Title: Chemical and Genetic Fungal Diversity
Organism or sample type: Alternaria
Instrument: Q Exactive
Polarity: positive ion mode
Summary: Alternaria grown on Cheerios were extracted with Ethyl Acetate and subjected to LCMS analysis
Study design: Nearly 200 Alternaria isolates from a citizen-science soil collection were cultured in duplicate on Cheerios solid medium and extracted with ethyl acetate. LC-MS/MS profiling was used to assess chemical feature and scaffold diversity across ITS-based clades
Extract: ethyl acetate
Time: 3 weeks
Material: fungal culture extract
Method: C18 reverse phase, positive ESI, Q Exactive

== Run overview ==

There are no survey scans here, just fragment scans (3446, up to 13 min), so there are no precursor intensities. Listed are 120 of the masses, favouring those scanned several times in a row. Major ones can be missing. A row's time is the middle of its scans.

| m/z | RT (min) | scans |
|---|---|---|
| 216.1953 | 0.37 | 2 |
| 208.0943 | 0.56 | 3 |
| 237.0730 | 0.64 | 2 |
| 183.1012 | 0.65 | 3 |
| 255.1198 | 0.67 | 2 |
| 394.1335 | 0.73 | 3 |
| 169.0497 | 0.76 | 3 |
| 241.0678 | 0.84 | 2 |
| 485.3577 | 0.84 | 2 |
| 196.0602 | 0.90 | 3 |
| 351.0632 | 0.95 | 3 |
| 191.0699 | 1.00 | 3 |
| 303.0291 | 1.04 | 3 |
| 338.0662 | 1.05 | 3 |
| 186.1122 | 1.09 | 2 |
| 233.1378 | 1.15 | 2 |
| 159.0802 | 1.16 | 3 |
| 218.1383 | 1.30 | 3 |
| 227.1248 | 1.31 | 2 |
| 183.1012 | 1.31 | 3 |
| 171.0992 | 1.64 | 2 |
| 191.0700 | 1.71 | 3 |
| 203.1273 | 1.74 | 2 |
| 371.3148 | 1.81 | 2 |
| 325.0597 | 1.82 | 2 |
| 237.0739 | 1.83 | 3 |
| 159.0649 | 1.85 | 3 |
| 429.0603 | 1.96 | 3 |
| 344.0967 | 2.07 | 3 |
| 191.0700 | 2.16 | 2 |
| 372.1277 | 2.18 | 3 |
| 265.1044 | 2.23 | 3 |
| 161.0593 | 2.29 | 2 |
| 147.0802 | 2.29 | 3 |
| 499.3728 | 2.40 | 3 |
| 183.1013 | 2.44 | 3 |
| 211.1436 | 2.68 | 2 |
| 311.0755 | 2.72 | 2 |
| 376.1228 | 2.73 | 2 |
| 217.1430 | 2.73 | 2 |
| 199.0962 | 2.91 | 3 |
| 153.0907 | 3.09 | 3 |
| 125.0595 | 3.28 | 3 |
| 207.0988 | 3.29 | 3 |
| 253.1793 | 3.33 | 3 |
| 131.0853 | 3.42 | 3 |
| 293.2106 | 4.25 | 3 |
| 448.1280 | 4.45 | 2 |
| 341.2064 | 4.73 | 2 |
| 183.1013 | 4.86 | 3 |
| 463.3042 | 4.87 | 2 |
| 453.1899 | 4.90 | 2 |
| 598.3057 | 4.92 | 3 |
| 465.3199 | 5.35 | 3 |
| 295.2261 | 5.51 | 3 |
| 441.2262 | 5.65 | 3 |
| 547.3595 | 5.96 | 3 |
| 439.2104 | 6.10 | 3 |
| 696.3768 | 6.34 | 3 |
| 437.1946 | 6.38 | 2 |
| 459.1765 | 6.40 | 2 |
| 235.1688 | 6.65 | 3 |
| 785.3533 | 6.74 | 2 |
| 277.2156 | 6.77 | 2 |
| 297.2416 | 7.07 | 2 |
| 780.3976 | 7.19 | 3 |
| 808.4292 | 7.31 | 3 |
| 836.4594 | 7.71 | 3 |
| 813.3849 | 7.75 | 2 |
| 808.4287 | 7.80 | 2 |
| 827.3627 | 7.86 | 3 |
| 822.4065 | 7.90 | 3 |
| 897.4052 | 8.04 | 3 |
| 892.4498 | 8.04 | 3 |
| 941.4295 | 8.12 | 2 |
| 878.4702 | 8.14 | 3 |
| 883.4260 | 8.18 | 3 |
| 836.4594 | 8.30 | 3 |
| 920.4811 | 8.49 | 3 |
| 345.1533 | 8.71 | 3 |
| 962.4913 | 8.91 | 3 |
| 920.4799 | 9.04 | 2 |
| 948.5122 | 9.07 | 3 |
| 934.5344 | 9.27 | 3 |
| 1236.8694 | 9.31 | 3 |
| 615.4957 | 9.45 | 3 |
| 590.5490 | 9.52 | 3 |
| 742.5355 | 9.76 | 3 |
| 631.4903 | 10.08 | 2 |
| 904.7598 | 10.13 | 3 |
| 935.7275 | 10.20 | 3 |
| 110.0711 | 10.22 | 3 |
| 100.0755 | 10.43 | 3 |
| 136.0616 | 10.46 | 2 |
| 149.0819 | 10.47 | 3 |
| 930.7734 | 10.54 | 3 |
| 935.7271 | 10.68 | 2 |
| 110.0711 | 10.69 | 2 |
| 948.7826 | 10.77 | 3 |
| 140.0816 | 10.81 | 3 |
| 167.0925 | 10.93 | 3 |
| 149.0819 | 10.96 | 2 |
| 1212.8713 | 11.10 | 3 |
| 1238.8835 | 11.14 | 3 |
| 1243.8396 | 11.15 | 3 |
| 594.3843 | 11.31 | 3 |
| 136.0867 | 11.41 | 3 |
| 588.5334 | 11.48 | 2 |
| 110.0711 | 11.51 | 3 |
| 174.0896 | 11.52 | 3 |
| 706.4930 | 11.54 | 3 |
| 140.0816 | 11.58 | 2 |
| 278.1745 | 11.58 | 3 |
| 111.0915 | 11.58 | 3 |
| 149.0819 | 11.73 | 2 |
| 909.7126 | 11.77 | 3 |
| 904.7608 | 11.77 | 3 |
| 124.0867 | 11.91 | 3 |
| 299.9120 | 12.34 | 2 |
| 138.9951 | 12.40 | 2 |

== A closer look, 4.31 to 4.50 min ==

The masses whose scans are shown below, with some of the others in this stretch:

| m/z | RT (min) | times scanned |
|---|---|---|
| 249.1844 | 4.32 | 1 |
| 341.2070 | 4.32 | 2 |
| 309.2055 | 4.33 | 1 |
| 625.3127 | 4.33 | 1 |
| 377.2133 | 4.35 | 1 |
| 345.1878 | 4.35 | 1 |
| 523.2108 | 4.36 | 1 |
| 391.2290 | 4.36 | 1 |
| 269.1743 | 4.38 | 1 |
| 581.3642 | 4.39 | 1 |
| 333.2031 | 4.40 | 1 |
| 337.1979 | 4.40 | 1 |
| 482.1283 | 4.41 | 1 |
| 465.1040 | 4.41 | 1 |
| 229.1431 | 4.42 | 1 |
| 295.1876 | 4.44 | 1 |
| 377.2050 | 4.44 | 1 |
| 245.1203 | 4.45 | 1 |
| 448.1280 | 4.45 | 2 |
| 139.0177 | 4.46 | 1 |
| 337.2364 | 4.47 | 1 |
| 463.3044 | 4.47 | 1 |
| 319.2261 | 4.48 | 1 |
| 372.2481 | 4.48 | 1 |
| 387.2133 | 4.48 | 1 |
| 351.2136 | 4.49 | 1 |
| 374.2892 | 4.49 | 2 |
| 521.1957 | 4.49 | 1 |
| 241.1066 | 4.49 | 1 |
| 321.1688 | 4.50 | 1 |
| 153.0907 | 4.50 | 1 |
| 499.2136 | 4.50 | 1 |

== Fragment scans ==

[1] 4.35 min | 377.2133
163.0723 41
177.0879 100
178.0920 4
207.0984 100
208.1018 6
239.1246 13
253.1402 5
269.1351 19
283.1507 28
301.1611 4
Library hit: COCN(CO)c1nc(N(COC)COC)nc(N(COC)COC)n1; C14H28N6O6; [M+H]+.
Peak assignments: 163.0723 C6H7N6+; 177.0879 C7H9N6+; 207.0984 C8H11N6O+; 283.1507 C11H19N6O3+; 301.1611 C11H21N6O4+ loss of C3H8O2

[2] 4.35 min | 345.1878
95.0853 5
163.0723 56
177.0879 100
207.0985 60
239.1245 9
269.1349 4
Tentative composition C13H25N6O5+. This ion alone may not settle the call. (p = 0.82).
Peak assignments: 95.0853 C7H11+; 163.0723 C6H7N6+; 177.0879 C7H9N6+; 239.1245 C9H15N6O2+; 269.1349 C10H17N6O3+ loss of C3H8O2

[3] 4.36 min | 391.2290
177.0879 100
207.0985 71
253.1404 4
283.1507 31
C15H30N6O6, seen as [M+H]+. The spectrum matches Hexa(methoxymethyl)melamine, COCN(COC)c1nc(N(COC)COC)nc(N(COC)COC)n1 (MSI level 2).
Peak assignments: 177.0879 C7H9N6+; 207.0985 C8H11N6O+

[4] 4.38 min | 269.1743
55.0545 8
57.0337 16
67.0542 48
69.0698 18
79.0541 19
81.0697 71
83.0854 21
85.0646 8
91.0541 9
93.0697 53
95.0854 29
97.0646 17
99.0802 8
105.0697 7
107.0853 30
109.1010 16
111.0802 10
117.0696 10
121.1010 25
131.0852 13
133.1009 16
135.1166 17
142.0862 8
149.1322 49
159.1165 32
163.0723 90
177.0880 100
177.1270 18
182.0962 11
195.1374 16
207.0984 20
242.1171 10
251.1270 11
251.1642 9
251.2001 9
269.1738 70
Tentative composition C15H25O4+. (p = 0.81).
Peak assignments: 55.0545 C4H7+; 57.0337 C3H5O+; 67.0542 C5H7+; 69.0698 C5H9+; 79.0541 C6H7+; 81.0697 C6H9+; 83.0854 C6H11+; 85.0646 C5H9O+; 91.0541 C7H7+; 93.0697 C7H9+; 95.0854 C7H11+; 97.0646 C6H9O+; 99.0802 C6H11O+; 105.0697 C8H9+; 107.0853 C8H11+; 109.1010 C8H13+; 111.0802 C7H11O+; 117.0696 C9H9+; 121.1010 C9H13+; 131.0852 C10H11+; 133.1009 C10H13+; 135.1166 C10H15+; 149.1322 C11H17+; 159.1165 C12H15+; 177.1270 C12H17O+ loss of C3H8O3; 195.1374 C12H19O2+ loss of C3H6O2; 251.1642 C15H23O3+ loss of H2O; 269.1738 C15H25O4+ precursor

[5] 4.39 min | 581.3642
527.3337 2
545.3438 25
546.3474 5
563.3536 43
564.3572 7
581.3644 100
C30H54NaO9+; most likely C30H54O9 as [M+Na]+. No structure assigned. (p = 0.92).
Peak assignments: 563.3536 C30H52NaO8+ loss of H2O; 581.3644 C30H54NaO9+ precursor

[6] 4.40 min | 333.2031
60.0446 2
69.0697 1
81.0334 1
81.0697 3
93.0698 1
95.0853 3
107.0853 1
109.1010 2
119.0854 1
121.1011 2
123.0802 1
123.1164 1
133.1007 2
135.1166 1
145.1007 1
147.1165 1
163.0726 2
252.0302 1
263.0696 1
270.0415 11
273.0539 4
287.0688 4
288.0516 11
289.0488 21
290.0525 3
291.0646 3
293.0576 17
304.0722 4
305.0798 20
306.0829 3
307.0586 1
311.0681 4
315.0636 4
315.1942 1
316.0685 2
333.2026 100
Ion formula C18H30NaO4+; adduct and structure open. This scan alone may not settle the call.

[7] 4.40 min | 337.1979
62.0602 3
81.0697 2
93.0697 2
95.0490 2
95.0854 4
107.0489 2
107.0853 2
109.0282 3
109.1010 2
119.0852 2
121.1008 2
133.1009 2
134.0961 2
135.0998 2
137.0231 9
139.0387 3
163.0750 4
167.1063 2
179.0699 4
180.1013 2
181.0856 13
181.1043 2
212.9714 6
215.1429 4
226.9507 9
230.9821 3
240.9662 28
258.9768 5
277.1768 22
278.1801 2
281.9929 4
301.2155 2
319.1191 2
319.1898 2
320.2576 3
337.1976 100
C17H30NaO5+; most likely C17H30O5 as [M+Na]+. No structure assigned. (p = 0.94).
Peak assignments: 81.0697 C6H9+; 93.0697 C7H9+; 95.0490 C6H7O+; 95.0854 C7H11+; 107.0489 C7H7O+; 107.0853 C8H11+; 109.0282 C6H5O2+; 109.1010 C8H13+; 119.0852 C9H11+; 121.1008 C9H13+; 133.1009 C10H13+; 137.0231 C7H5O3+; 139.0387 C7H7O3+; 163.0750 C10H11O2+; 167.1063 C10H15O2+; 179.0699 C10H11O3+; 181.0856 C10H13O3+; 215.1429 C15H19O+; 277.1768 C15H26NaO3+ loss of C2H4O2; 337.1976 C17H30NaO5+ precursor

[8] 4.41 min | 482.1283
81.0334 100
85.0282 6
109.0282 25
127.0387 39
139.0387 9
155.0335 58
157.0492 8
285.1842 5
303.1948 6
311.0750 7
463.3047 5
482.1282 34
Tentative composition C21H24NO12+. (p = 0.53).
Possible structures for C21H20O12 [M+NH4]+ (probability): O=C(OC1CC(O)(C(=O)O)CC(OC(=O)c2ccc(O)c(O)c2)C1O)c1ccc(O)c(O)c1 (0.10); O=C(OC1CC(O)(C(=O)O)CC(O)C1OC(=O)c1ccc(O)c(O)c1)c1ccc(O)c(O)c1 (0.06); none of these (0.84)
Peak assignments: 81.0334 C5H5O+; 85.0282 C4H5O2+; 109.0282 C6H5O2+; 127.0387 C6H7O3+; 139.0387 C7H7O3+; 155.0335 C7H7O4+; 157.0492 C7H9O4+; 311.0750 C14H15O8+; 482.1282 C21H24NO12+ precursor

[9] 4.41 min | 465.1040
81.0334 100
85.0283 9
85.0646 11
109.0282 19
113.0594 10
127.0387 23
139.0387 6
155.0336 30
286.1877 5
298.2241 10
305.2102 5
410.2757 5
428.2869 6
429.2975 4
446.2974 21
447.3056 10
Tentative composition C21H21O12+. (p = 0.56).
Peak assignments: 81.0334 C5H5O+; 85.0283 C4H5O2+; 85.0646 C5H9O+; 109.0282 C6H5O2+; 113.0594 C6H9O2+; 127.0387 C6H7O3+; 139.0387 C7H7O3+; 155.0336 C7H7O4+

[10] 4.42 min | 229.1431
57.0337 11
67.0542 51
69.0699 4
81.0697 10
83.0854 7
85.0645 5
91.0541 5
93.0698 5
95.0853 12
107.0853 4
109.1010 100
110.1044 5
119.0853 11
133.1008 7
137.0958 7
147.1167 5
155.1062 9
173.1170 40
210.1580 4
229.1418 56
C12H21O4+; most likely C12H20O4 as [M+H]+. No structure assigned. (p = 0.94).
Peak assignments: 57.0337 C3H5O+; 67.0542 C5H7+; 69.0699 C5H9+; 81.0697 C6H9+; 83.0854 C6H11+; 85.0645 C5H9O+; 91.0541 C7H7+; 93.0698 C7H9+; 95.0853 C7H11+; 107.0853 C8H11+; 109.1010 C8H13+; 119.0853 C9H11+; 133.1008 C10H13+; 137.0958 C9H13O+ loss of C3H8O3; 147.1167 C11H15+; 155.1062 C9H15O2+ loss of C3H6O2; 173.1170 C9H17O3+ loss of C3H4O; 229.1418 C12H21O4+ precursor

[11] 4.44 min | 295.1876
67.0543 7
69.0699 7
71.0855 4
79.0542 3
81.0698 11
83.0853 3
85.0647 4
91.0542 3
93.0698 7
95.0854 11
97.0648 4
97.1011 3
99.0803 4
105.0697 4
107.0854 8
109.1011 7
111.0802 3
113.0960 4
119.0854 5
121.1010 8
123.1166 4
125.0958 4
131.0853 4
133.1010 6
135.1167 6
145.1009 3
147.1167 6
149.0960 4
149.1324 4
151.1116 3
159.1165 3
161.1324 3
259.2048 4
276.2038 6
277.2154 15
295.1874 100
Tentative composition C15H28NaO4+. This ion alone may not settle the call. (p = 0.68).
Peak assignments: 67.0543 C5H7+; 69.0699 C5H9+; 71.0855 C5H11+; 79.0542 C6H7+; 81.0698 C6H9+; 83.0853 C6H11+; 85.0647 C5H9O+; 91.0542 C7H7+; 93.0698 C7H9+; 95.0854 C7H11+; 97.0648 C6H9O+; 97.1011 C7H13+; 99.0803 C6H11O+; 105.0697 C8H9+; 107.0854 C8H11+; 109.1011 C8H13+; 111.0802 C7H11O+; 113.0960 C7H13O+; 119.0854 C9H11+; 121.1010 C9H13+; 123.1166 C9H15+; 125.0958 C8H13O+; 131.0853 C10H11+; 133.1010 C10H13+; 135.1167 C10H15+; 145.1009 C11H13+; 147.1167 C11H15+; 149.0960 C10H13O+; 149.1324 C11H17+; 151.1116 C10H15O+; 159.1165 C12H15+; 161.1324 C12H17+; 295.1874 C15H28NaO4+ precursor

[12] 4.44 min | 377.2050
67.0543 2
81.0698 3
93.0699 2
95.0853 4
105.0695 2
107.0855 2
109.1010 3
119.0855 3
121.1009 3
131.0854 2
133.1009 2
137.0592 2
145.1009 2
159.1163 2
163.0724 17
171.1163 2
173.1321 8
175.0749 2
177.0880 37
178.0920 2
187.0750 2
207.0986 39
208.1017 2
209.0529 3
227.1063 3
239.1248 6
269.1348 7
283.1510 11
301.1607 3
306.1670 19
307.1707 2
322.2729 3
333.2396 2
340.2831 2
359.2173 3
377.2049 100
Low-mass fragments fit 173.1321 C13H17+, 145.1009 C11H13+, 121.1009 C9H13+, 119.0855 C9H11+, 109.1010 C8H13+, 107.0855 C8H11+, 95.0853 C7H11+, 93.0699 C7H9+, 81.0698 C6H9+, 67.0543 C5H7+.

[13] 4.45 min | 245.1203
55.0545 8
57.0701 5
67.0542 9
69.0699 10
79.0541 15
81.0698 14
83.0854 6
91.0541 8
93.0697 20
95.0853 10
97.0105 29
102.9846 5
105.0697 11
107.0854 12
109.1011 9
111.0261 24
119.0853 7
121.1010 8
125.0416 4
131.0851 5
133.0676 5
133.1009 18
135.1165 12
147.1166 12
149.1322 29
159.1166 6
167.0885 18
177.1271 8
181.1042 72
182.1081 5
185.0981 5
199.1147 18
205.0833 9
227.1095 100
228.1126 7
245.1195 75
Ion formula C12H21O3S+; adduct and structure open. (p = 0.99).
Peak assignments: 55.0545 C4H7+; 57.0701 C4H9+; 67.0542 C5H7+; 69.0699 C5H9+; 79.0541 C6H7+; 81.0698 C6H9+; 83.0854 C6H11+; 91.0541 C7H7+; 93.0697 C7H9+; 95.0853 C7H11+; 97.0105 C5H5S+; 102.9846 C3H3O2S+; 105.0697 C8H9+; 107.0854 C8H11+; 109.1011 C8H13+; 111.0261 C6H7S+; 119.0853 C9H11+; 121.1010 C9H13+; 125.0416 C7H9S+; 131.0851 C10H11+; 133.0676 C6H13OS+; 133.1009 C10H13+; 135.1165 C10H15+; 147.1166 C11H15+; 149.1322 C11H17+ loss of CH4O3S; 159.1166 C12H15+; 167.0885 C10H15S+ loss of C2H6O3; 177.1271 C12H17O+; 181.1042 C11H17S+ loss of CH2O2 + H2O; 185.0981 C10H17OS+ loss of C2H4O2; 199.1147 C11H19OS+ loss of CH2O2; 227.1095 C12H19O2S+ loss of H2O; 245.1195 C12H21O3S+ precursor

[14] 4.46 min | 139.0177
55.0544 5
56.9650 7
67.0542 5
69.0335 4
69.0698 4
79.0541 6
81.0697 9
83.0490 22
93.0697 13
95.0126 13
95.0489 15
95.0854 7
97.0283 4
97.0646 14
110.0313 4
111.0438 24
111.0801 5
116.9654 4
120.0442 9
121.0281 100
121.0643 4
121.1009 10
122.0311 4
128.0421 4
Likely calcium adduct ion: CaC4H7N2O+. This scan alone may not settle the call. (p = 0.77)

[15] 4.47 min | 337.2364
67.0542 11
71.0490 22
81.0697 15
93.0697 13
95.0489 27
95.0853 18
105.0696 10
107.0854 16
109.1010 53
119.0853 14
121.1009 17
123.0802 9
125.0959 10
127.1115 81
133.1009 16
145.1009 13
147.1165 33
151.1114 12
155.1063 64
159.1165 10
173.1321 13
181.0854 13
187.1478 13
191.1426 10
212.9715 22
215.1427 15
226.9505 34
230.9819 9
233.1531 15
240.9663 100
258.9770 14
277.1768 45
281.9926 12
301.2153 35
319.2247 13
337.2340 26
Ion formula C20H33O4+; adduct and structure open. (p = 1.00).
Peak assignments: 67.0542 C5H7+; 71.0490 C4H7O+; 81.0697 C6H9+; 93.0697 C7H9+; 95.0489 C6H7O+; 95.0853 C7H11+; 105.0696 C8H9+; 107.0854 C8H11+; 109.1010 C8H13+; 119.0853 C9H11+; 121.1009 C9H13+; 123.0802 C8H11O+; 125.0959 C8H13O+; 127.1115 C8H15O+; 133.1009 C10H13+; 145.1009 C11H13+; 147.1165 C11H15+; 151.1114 C10H15O+; 155.1063 C9H15O2+; 159.1165 C12H15+; 173.1321 C13H17+; 181.0854 C10H13O3+; 187.1478 C14H19+; 191.1426 C13H19O+; 233.1531 C15H21O2+; 301.2153 C20H29O2+ loss of 2 H2O; 337.2340 C20H33O4+ precursor

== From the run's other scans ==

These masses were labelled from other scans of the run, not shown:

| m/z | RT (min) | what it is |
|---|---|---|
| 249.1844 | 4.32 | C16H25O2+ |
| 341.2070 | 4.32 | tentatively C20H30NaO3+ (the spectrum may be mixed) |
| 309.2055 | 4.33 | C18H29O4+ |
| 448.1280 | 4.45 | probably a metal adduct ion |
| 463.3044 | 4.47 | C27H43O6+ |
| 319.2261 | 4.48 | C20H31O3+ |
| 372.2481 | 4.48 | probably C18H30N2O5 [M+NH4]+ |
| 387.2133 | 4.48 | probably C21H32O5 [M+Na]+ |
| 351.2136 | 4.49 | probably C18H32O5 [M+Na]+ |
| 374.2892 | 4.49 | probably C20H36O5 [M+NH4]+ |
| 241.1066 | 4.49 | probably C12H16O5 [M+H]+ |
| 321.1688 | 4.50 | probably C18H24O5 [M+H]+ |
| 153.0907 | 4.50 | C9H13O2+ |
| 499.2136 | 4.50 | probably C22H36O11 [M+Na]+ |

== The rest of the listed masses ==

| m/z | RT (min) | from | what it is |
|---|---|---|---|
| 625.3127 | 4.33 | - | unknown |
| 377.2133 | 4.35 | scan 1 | putatively COCN(CO)c1nc(N(COC)COC)nc(N(COC)COC)n1, C14H28N6O6 [M+H]+, usually a lab contaminant |
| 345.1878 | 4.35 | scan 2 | tentatively C13H25N6O5+ |
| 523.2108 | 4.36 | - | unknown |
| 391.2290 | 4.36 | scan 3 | putatively Hexa(methoxymethyl)melamine, C15H30N6O6 [M+H]+, usually a lab contaminant |
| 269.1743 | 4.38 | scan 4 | tentatively C15H25O4+ |
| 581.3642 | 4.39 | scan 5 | probably C30H54O9 [M+Na]+ |
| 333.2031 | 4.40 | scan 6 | probably C18H30NaO4+ |
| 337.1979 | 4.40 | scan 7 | probably C17H30O5 [M+Na]+ |
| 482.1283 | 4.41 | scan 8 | tentatively C21H24NO12+ |
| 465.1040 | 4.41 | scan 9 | tentatively C21H21O12+ |
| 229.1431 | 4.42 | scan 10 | probably C12H20O4 [M+H]+ |
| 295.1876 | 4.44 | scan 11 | tentatively C15H28NaO4+ |
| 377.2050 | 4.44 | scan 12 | unknown |
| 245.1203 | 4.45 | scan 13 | C12H21O3S+ |
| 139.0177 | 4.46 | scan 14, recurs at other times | probably a calcium adduct ion (perhaps background, or a peak's tail) |
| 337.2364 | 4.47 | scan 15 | C20H33O4+ |
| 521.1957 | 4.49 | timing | probably [M+2Na-H]+ of the molecule that gives 499.2136 (C22H36O11) |

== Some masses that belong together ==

- At 4.50 min, 2 masses probably come from one molecule, C22H36O11: 499.2136 [M+Na]+ and 521.1957 [M+2Na-H]+.